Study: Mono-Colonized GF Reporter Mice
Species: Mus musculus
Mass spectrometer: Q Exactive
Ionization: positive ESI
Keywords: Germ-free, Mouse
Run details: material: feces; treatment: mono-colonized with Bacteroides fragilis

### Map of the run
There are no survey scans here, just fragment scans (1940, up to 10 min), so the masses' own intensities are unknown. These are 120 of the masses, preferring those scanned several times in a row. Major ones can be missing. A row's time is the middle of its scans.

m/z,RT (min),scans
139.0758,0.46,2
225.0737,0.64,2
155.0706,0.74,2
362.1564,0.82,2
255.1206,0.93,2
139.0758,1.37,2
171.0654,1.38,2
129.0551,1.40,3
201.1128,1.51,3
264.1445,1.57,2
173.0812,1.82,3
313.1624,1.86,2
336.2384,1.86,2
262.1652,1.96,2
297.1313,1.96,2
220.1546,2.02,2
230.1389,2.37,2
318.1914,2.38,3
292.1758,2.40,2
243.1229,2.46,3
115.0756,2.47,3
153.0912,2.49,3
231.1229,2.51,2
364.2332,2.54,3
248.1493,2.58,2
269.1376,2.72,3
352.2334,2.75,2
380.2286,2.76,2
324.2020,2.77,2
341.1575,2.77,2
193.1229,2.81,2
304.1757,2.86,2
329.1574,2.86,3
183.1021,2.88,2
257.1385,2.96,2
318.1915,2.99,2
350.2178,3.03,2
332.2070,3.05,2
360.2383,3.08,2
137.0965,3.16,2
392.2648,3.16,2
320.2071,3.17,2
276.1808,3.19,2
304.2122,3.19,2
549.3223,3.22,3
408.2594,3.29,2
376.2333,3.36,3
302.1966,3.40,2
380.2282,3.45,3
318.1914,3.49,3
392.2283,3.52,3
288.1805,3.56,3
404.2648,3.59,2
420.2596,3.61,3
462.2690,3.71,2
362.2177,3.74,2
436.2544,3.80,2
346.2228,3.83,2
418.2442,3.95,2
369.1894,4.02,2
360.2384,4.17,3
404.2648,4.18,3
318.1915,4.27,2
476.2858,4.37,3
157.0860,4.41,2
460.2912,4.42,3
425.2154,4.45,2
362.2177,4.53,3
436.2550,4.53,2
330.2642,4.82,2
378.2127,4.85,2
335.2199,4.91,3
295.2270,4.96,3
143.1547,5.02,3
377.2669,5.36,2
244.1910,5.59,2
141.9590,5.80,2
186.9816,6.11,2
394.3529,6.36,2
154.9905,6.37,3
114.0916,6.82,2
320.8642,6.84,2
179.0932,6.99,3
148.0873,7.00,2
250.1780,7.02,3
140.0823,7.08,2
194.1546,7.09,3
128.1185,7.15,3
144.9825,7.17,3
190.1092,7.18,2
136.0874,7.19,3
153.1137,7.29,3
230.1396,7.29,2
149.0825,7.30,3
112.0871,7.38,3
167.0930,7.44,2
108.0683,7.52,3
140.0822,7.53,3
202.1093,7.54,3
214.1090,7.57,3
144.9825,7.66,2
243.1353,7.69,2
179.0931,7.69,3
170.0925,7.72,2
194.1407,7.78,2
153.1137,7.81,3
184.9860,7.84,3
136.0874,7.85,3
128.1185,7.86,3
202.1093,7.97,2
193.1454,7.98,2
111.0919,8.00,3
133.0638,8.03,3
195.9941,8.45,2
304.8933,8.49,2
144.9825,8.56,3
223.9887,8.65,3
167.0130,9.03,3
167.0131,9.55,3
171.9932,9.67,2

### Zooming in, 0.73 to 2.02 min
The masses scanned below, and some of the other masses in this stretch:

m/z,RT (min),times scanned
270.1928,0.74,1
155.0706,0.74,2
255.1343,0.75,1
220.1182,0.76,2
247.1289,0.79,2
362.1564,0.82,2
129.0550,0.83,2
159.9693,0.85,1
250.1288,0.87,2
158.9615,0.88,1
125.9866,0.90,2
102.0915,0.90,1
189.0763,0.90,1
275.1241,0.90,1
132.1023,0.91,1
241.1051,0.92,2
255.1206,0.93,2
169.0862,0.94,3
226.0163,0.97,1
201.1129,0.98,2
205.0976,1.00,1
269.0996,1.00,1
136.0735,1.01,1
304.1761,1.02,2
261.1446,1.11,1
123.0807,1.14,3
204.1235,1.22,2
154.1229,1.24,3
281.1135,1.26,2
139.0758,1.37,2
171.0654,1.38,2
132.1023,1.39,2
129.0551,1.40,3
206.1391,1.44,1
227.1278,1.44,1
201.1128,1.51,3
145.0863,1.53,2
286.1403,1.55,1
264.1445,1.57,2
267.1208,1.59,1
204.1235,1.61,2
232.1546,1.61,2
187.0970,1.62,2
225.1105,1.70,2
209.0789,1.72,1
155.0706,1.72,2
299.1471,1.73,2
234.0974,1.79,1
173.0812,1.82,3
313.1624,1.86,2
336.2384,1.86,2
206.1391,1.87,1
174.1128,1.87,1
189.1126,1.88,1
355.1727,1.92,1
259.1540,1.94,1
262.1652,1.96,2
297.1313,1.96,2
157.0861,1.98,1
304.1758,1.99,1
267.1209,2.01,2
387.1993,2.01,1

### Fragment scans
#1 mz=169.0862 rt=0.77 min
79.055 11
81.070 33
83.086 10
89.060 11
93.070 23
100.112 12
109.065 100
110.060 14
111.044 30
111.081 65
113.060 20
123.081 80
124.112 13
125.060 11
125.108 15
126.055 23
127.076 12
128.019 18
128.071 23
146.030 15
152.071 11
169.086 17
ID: Ion C9H13O3+, likely [M+H]+ of C9H12O3; structure open. Estimated probability 0.84.
Fragment ions: 169.086: C9H13O3+ precursor; 127.076: C7H11O2+; 125.060: C7H9O2+; 113.060: C6H9O2+; 111.081: C7H11O+; 111.044: C6H7O2+; 109.065: C7H9O+; 93.070: C7H9+; 89.060: C4H9O2+; 83.086: C6H11+; 81.070: C6H9+; 79.055: C6H7+

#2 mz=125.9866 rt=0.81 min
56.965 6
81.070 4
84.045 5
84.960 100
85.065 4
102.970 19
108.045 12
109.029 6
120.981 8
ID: Likely calcium adduct ion: CaC3H4NO2+. Estimated probability 0.65.

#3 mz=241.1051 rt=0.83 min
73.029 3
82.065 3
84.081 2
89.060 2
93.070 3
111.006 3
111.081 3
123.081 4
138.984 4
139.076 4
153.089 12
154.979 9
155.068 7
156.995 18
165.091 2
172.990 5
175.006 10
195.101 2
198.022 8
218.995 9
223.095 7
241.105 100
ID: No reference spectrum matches. No formula scored well. Precursor loses H2O to 223.095. Fragments with one fitting formula: 111.081 C7H11O+, 89.060 C4H9O2+, 84.081 C5H10N+, 82.065 C5H8N+, 73.029 C3H5O2+.

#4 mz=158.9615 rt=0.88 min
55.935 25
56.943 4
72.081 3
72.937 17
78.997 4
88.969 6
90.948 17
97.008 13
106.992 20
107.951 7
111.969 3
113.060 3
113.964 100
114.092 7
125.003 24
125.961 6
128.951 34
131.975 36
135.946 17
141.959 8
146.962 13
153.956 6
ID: Reads as salt cluster ion. Estimated probability 0.80.

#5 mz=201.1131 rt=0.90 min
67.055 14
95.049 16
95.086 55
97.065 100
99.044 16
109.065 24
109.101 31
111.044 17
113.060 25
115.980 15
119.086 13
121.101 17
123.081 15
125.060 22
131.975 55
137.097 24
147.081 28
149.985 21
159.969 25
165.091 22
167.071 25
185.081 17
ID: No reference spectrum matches. No formula scored well. Precursor loses 2 H2O to 165.091, 3 H2O to 147.081, CH2O2 + H2O to 137.097. Fragments with one fitting formula: 137.097 C9H13O+, 125.060 C7H9O2+, 113.060 C6H9O2+, 111.044 C6H7O2+, 109.101 C8H13+, 109.065 C7H9O+, 99.044 C5H7O2+, 97.065 C6H9O+, 95.086 C7H11+, 95.049 C6H7O+, 67.055 C5H7+.

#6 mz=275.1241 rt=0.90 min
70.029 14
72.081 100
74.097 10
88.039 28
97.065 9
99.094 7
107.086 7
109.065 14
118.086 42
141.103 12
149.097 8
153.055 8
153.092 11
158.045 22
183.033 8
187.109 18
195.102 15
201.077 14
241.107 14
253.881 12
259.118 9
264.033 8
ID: Ion C11H19N2O6+, likely [M+H]+ of C11H18N2O6; structure open. Estimated probability 0.99. Likely class: Carboxylic acids and derivatives.
Chance of each structure for C11H18N2O6 [M+H]+: CC(=O)NC(CC(=O)O)C(=O)NC(C(=O)O)C(C)C (in silico) 0.13; CCCC(NC(=O)C(CC(=O)O)NC(C)=O)C(=O)O 0.04; none of these 0.83
Fragment ions: 201.077: C9H13O5+; 187.109: C8H15N2O3+; 158.045: C6H8NO4+; 153.092: C9H13O2+; 153.055: C8H9O3+; 149.097: C10H13O+; 141.103: C7H13N2O+; 118.086: C5H12NO2+; 109.065: C7H9O+; 107.086: C8H11+; 97.065: C6H9O+; 88.039: C3H6NO2+; 74.097: C4H12N+; 72.081: C4H10N+; 70.029: C3H4NO+

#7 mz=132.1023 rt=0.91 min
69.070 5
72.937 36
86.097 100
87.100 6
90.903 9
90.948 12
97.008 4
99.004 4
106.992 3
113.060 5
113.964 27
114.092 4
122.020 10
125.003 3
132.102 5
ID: Composition C6H14NO2+; not identified further. Estimated probability 1.00. Likely class: Carboxylic acids and derivatives. May be an in-source fragment.
Fragment ions: 132.102: C6H14NO2+ precursor; 86.097: C5H12N+; 69.070: C5H9+

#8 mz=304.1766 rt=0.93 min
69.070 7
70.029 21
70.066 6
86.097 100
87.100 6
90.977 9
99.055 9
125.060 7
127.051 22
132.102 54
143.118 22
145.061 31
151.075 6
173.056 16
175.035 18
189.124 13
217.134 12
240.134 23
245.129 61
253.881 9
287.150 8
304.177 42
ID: Tentative composition C15H22N5O2+. Estimated probability 0.64.
Chance of each structure for C15H21N5O2 [M+H]+: N=C(N)NCCCC1NC(=O)C(Cc2ccccc2)NC1=O 0.41; none of these 0.59
Fragment ions: 304.177: C15H22N5O2+ precursor; 287.150: C15H19N4O2+; 245.129: C14H17N2O2+; 217.134: C13H17N2O+; 151.075: C9H11O2+; 143.118: C7H15N2O+; 132.102: C6H14NO2+; 127.051: C5H7N2O2+; 125.060: C7H9O2+; 99.055: C4H7N2O+; 86.097: C5H12N+; 70.066: C4H8N+; 70.029: C3H4NO+; 69.070: C5H9+

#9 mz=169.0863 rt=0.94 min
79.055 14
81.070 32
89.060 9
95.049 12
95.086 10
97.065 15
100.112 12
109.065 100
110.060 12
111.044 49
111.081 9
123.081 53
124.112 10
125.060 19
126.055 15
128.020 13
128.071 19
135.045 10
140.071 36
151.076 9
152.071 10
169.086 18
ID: Ion C9H13O3+, likely [M+H]+ of C9H12O3; structure open. Estimated probability 0.81.
Chance of each structure for C9H12O3 [M+H]+: 3-methyl-2-(3-oxobutyl)-2H-furan-5-one, CC(=O)CCC1OC(=O)C=C1C 0.09; 3,5-dimethyl-5-(2-oxopropyl)furan-2-one, CC(=O)CC1(C)C=C(C)C(=O)O1 0.05; CC(=O)CCC1=C(C)COC1=O (in silico) 0.04; none of these 0.82
Fragment ions: 169.086: C9H13O3+ precursor; 151.076: C9H11O2+; 135.045: C8H7O2+; 125.060: C7H9O2+; 111.081: C7H11O+; 111.044: C6H7O2+; 109.065: C7H9O+; 97.065: C6H9O+; 95.086: C7H11+; 95.049: C6H7O+; 89.060: C4H9O2+; 81.070: C6H9+; 79.055: C6H7+

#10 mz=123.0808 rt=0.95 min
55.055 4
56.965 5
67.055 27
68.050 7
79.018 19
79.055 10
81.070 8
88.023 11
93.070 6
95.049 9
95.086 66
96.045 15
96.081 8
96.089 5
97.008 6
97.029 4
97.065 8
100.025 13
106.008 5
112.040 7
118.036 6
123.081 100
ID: Composition C8H11O+; not identified further. Estimated probability 1.00.
Fragment ions: 97.065: C6H9O+; 95.086: C7H11+; 95.049: C6H7O+; 93.070: C7H9+; 81.070: C6H9+; 79.055: C6H7+; 79.018: C5H3O+; 67.055: C5H7+; 55.055: C4H7+

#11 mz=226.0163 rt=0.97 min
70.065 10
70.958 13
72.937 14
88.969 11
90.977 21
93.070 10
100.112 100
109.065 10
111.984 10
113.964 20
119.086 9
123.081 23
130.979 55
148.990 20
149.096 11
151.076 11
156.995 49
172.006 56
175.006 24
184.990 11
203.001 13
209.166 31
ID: Likely iron adduct ion: FeC8H12NO3+. Estimated probability 0.86.

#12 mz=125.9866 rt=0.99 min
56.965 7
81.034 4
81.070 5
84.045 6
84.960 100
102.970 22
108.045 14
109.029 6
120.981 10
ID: Likely calcium adduct ion: CaC3H4NO2+. Estimated probability 0.65.

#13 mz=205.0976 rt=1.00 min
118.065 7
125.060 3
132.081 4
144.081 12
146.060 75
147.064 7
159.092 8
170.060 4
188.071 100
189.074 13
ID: Neutral formula C11H12N2O2 ([M+H]+); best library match Tryptophan, SMILES NC(Cc1c[nH]c2ccccc12)C(=O)O. Ambiguous: O=C(O)CNCc1c[nH]c2ccccc12 fits too.
Fragment ions: 188.071: C11H10NO2+; 170.060: C11H8NO+; 159.092: C10H11N2+; 146.060: C9H8NO+; 144.081: C10H10N+; 132.081: C9H10N+; 118.065: C8H8N+

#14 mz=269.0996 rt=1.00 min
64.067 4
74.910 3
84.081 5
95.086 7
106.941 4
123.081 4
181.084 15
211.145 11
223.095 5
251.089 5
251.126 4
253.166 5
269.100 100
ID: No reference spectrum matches. No formula scored well. Precursor loses H2O to 251.089, CH2O2 to 223.095. Fragments with one fitting formula: 95.086 C7H11+, 84.081 C5H10N+.

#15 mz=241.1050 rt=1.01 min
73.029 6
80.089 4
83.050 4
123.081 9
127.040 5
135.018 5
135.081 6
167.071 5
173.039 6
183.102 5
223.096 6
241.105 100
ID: Ion C10H18NaO5+, likely [M+Na]+ of C10H18O5; structure open. Another ion of the same compound would help confirm this. Estimated probability 0.76.
Fragment ions: 241.105: C10H18NaO5+ precursor; 223.096: C10H16NaO4+; 183.102: C10H15O3+; 167.071: C9H11O3+; 135.081: C9H11O+; 127.040: C6H7O3+; 83.050: C5H7O+; 73.029: C3H5O2+

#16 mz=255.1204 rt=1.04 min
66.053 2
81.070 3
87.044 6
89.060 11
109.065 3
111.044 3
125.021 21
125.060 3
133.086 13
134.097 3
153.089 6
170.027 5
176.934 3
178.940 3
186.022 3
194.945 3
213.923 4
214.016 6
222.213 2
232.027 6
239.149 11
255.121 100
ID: Tentative composition C11H20NaO5+. This scan alone may not settle the call. Estimated probability 0.75.
Fragment ions: 255.121: C11H20NaO5+ precursor; 153.089: C7H14NaO2+; 133.086: C6H13O3+; 125.060: C7H9O2+; 125.021: C4H6NaO3+; 111.044: C6H7O2+; 109.065: C7H9O+; 89.060: C4H9O2+; 87.044: C4H7O2+; 81.070: C6H9+

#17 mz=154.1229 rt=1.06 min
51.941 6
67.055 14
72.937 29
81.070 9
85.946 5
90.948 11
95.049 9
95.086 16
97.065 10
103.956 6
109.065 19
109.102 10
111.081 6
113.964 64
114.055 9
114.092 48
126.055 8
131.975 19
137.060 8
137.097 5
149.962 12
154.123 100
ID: Composition C9H16NO+; not identified further.

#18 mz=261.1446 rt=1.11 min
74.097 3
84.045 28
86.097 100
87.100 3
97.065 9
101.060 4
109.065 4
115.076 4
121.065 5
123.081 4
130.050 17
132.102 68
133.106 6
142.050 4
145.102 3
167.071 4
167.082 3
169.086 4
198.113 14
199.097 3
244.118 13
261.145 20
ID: Tentative: gamma-Glutamylleucine (C11H20N2O5, [M+H]+), CC(C)CC(N=C(O)CCC(N)C(=O)O)C(=O)O, or a close isomer.
Fragment ions: 261.145: C11H21N2O5+ precursor; 244.118: C11H18NO5+; 198.113: C10H16NO3+; 169.086: C9H13O3+; 142.050: C6H8NO3+; 132.102: C6H14NO2+; 130.050: C5H8NO3+; 86.097: C5H12N+; 84.045: C4H6NO+

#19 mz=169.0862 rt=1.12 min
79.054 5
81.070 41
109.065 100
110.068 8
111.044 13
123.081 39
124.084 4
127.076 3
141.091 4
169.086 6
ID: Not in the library, but it fragments like 4-hydroxy-3-methylbenzoic acid (Cc1cc(C(=O)O)ccc1O) offset by +16.0313 = +CH4. (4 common, 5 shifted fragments) Ion C9H13O3+, neutral C9H12O3. Treat the relationship as a lead only.
Fragment ions: 169.086: C9H13O3+ precursor; 141.091: C8H13O2+; 127.076: C7H11O2+; 111.044: C6H7O2+; 109.065: C7H9O+; 81.070: C6H9+; 79.054: C6H7+

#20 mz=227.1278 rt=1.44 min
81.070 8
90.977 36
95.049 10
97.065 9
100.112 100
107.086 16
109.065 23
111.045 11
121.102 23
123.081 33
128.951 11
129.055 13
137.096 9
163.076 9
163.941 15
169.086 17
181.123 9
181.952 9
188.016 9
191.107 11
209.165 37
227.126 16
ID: Composition C12H19O4+; not identified further. This scan alone may not settle the call.

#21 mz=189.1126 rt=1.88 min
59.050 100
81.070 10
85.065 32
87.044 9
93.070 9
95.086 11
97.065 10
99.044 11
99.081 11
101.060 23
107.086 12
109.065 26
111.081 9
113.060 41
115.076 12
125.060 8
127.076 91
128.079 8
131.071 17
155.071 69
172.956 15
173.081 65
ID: Composition C9H17O4+; not identified further. This scan alone may not settle the call. Estimated probability 0.94.
Fragment ions: 173.081: C8H13O4+; 155.071: C8H11O3+; 131.071: C6H11O3+; 127.076: C7H11O2+; 125.060: C7H9O2+; 115.076: C6H11O2+; 113.060: C6H9O2+; 111.081: C7H11O+; 109.065: C7H9O+; 107.086: C8H11+; 101.060: C5H9O2+; 99.081: C6H11O+; 99.044: C5H7O2+; 97.065: C6H9O+; 95.086: C7H11+; 93.070: C7H9+; 87.044: C4H7O2+; 85.065: C5H9O+; 81.070: C6H9+; 59.050: C3H7O+

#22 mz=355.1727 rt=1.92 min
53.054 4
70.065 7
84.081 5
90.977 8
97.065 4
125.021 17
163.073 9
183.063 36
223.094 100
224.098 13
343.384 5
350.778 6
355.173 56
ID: Tentative composition C16H28NaO7+. Estimated probability 0.71.
Fragment ions: 355.173: C16H28NaO7+ precursor; 223.094: C10H16NaO4+; 183.063: C7H12NaO4+; 163.073: C8H12NaO2+; 125.021: C4H6NaO3+; 97.065: C6H9O+

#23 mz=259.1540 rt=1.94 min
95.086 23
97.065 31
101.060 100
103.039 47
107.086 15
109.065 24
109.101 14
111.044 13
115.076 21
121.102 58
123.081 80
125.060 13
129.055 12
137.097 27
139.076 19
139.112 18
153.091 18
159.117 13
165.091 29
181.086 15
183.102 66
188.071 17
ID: Ion C13H23O5+, likely [M+H]+ of C13H22O5; structure open. Estimated probability 0.84.
Fragment ions: 183.102: C10H15O3+; 181.086: C10H13O3+; 165.091: C10H13O2+; 159.117: C12H15+; 153.091: C9H13O2+; 139.112: C9H15O+; 139.076: C8H11O2+; 137.097: C9H13O+; 129.055: C6H9O3+; 125.060: C7H9O2+; 115.076: C6H11O2+; 111.044: C6H7O2+; 109.101: C8H13+; 109.065: C7H9O+; 107.086: C8H11+; 103.039: C4H7O3+; 101.060: C5H9O2+; 97.065: C6H9O+; 95.086: C7H11+

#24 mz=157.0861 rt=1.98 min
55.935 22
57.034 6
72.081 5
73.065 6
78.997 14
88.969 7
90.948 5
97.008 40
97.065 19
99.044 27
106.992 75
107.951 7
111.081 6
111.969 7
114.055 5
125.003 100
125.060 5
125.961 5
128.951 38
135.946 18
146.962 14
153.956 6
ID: Tentative composition C8H13O3+. Much of the strong signal is not assigned to this ion.

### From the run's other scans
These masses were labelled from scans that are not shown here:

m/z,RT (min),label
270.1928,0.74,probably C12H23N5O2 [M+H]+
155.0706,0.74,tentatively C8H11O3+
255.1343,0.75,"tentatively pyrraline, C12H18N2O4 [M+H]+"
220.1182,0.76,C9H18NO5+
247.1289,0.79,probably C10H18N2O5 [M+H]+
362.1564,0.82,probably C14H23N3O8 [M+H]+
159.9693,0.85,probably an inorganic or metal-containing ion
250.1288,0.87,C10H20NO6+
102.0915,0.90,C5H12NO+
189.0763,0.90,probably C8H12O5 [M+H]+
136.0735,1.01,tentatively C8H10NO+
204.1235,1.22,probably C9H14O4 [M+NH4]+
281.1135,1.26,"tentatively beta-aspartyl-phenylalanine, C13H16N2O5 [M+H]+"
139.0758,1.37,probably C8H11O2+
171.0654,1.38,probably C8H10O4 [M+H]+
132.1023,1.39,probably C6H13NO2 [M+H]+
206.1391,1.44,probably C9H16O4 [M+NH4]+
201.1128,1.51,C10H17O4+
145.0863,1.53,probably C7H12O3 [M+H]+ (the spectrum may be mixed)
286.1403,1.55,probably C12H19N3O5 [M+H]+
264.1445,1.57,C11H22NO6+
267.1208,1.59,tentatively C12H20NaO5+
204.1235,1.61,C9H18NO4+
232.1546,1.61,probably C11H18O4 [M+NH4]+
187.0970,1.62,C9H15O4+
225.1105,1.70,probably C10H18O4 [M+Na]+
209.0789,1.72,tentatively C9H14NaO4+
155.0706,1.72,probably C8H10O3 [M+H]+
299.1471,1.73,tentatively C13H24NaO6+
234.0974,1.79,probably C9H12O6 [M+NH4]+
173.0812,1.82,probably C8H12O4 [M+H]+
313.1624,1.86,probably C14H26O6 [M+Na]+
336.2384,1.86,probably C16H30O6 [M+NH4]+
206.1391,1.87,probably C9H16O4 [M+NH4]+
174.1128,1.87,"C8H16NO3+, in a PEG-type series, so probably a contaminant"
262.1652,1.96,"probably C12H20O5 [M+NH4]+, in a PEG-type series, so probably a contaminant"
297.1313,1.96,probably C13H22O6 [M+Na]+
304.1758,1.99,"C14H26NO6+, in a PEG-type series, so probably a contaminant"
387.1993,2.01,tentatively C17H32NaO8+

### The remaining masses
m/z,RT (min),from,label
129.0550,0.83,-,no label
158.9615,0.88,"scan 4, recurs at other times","probably a salt cluster ion (perhaps background, or a peak's tail)"
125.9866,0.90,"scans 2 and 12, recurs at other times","probably a calcium adduct ion (perhaps background, or a peak's tail)"
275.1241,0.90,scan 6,probably C11H18N2O6 [M+H]+
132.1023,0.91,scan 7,C6H14NO2+
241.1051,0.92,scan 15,probably C10H18O5 [M+Na]+
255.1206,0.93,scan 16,tentatively C11H20NaO5+
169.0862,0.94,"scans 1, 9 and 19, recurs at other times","probably C9H12O3 [M+H]+ (perhaps background, or a peak's tail)"
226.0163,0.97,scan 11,probably an iron adduct ion
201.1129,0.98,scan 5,no label
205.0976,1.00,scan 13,"putatively Tryptophan or an isomer, C11H12N2O2 [M+H]+"
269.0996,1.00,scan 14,no label
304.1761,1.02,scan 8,tentatively C15H22N5O2+
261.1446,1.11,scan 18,"tentatively gamma-Glutamylleucine or an isomer, C11H20N2O5 [M+H]+"
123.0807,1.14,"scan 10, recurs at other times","C8H11O+ (perhaps background, or a peak's tail)"
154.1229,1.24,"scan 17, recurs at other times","probably C9H16NO+ (perhaps background, or a peak's tail)"
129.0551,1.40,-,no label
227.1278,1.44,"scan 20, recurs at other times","probably C12H19O4+ (perhaps background, or a peak's tail)"
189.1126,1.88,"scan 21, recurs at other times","probably C9H17O4+ (perhaps background, or a peak's tail)"
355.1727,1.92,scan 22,tentatively C16H28NaO7+
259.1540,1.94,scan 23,probably C13H22O5 [M+H]+
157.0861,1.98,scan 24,tentatively C8H13O3+ (the spectrum may be mixed)
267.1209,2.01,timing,"probably [M+Na]+ of the molecule that gives 262.1652 (C12H20O5), in a PEG-type series, so probably a contaminant"

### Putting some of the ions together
- At 1.96 min, 2 masses probably come from one molecule, C12H20O5, in a PEG-type series, so probably a contaminant: 262.1652 [M+NH4]+ and 267.1209 [M+Na]+.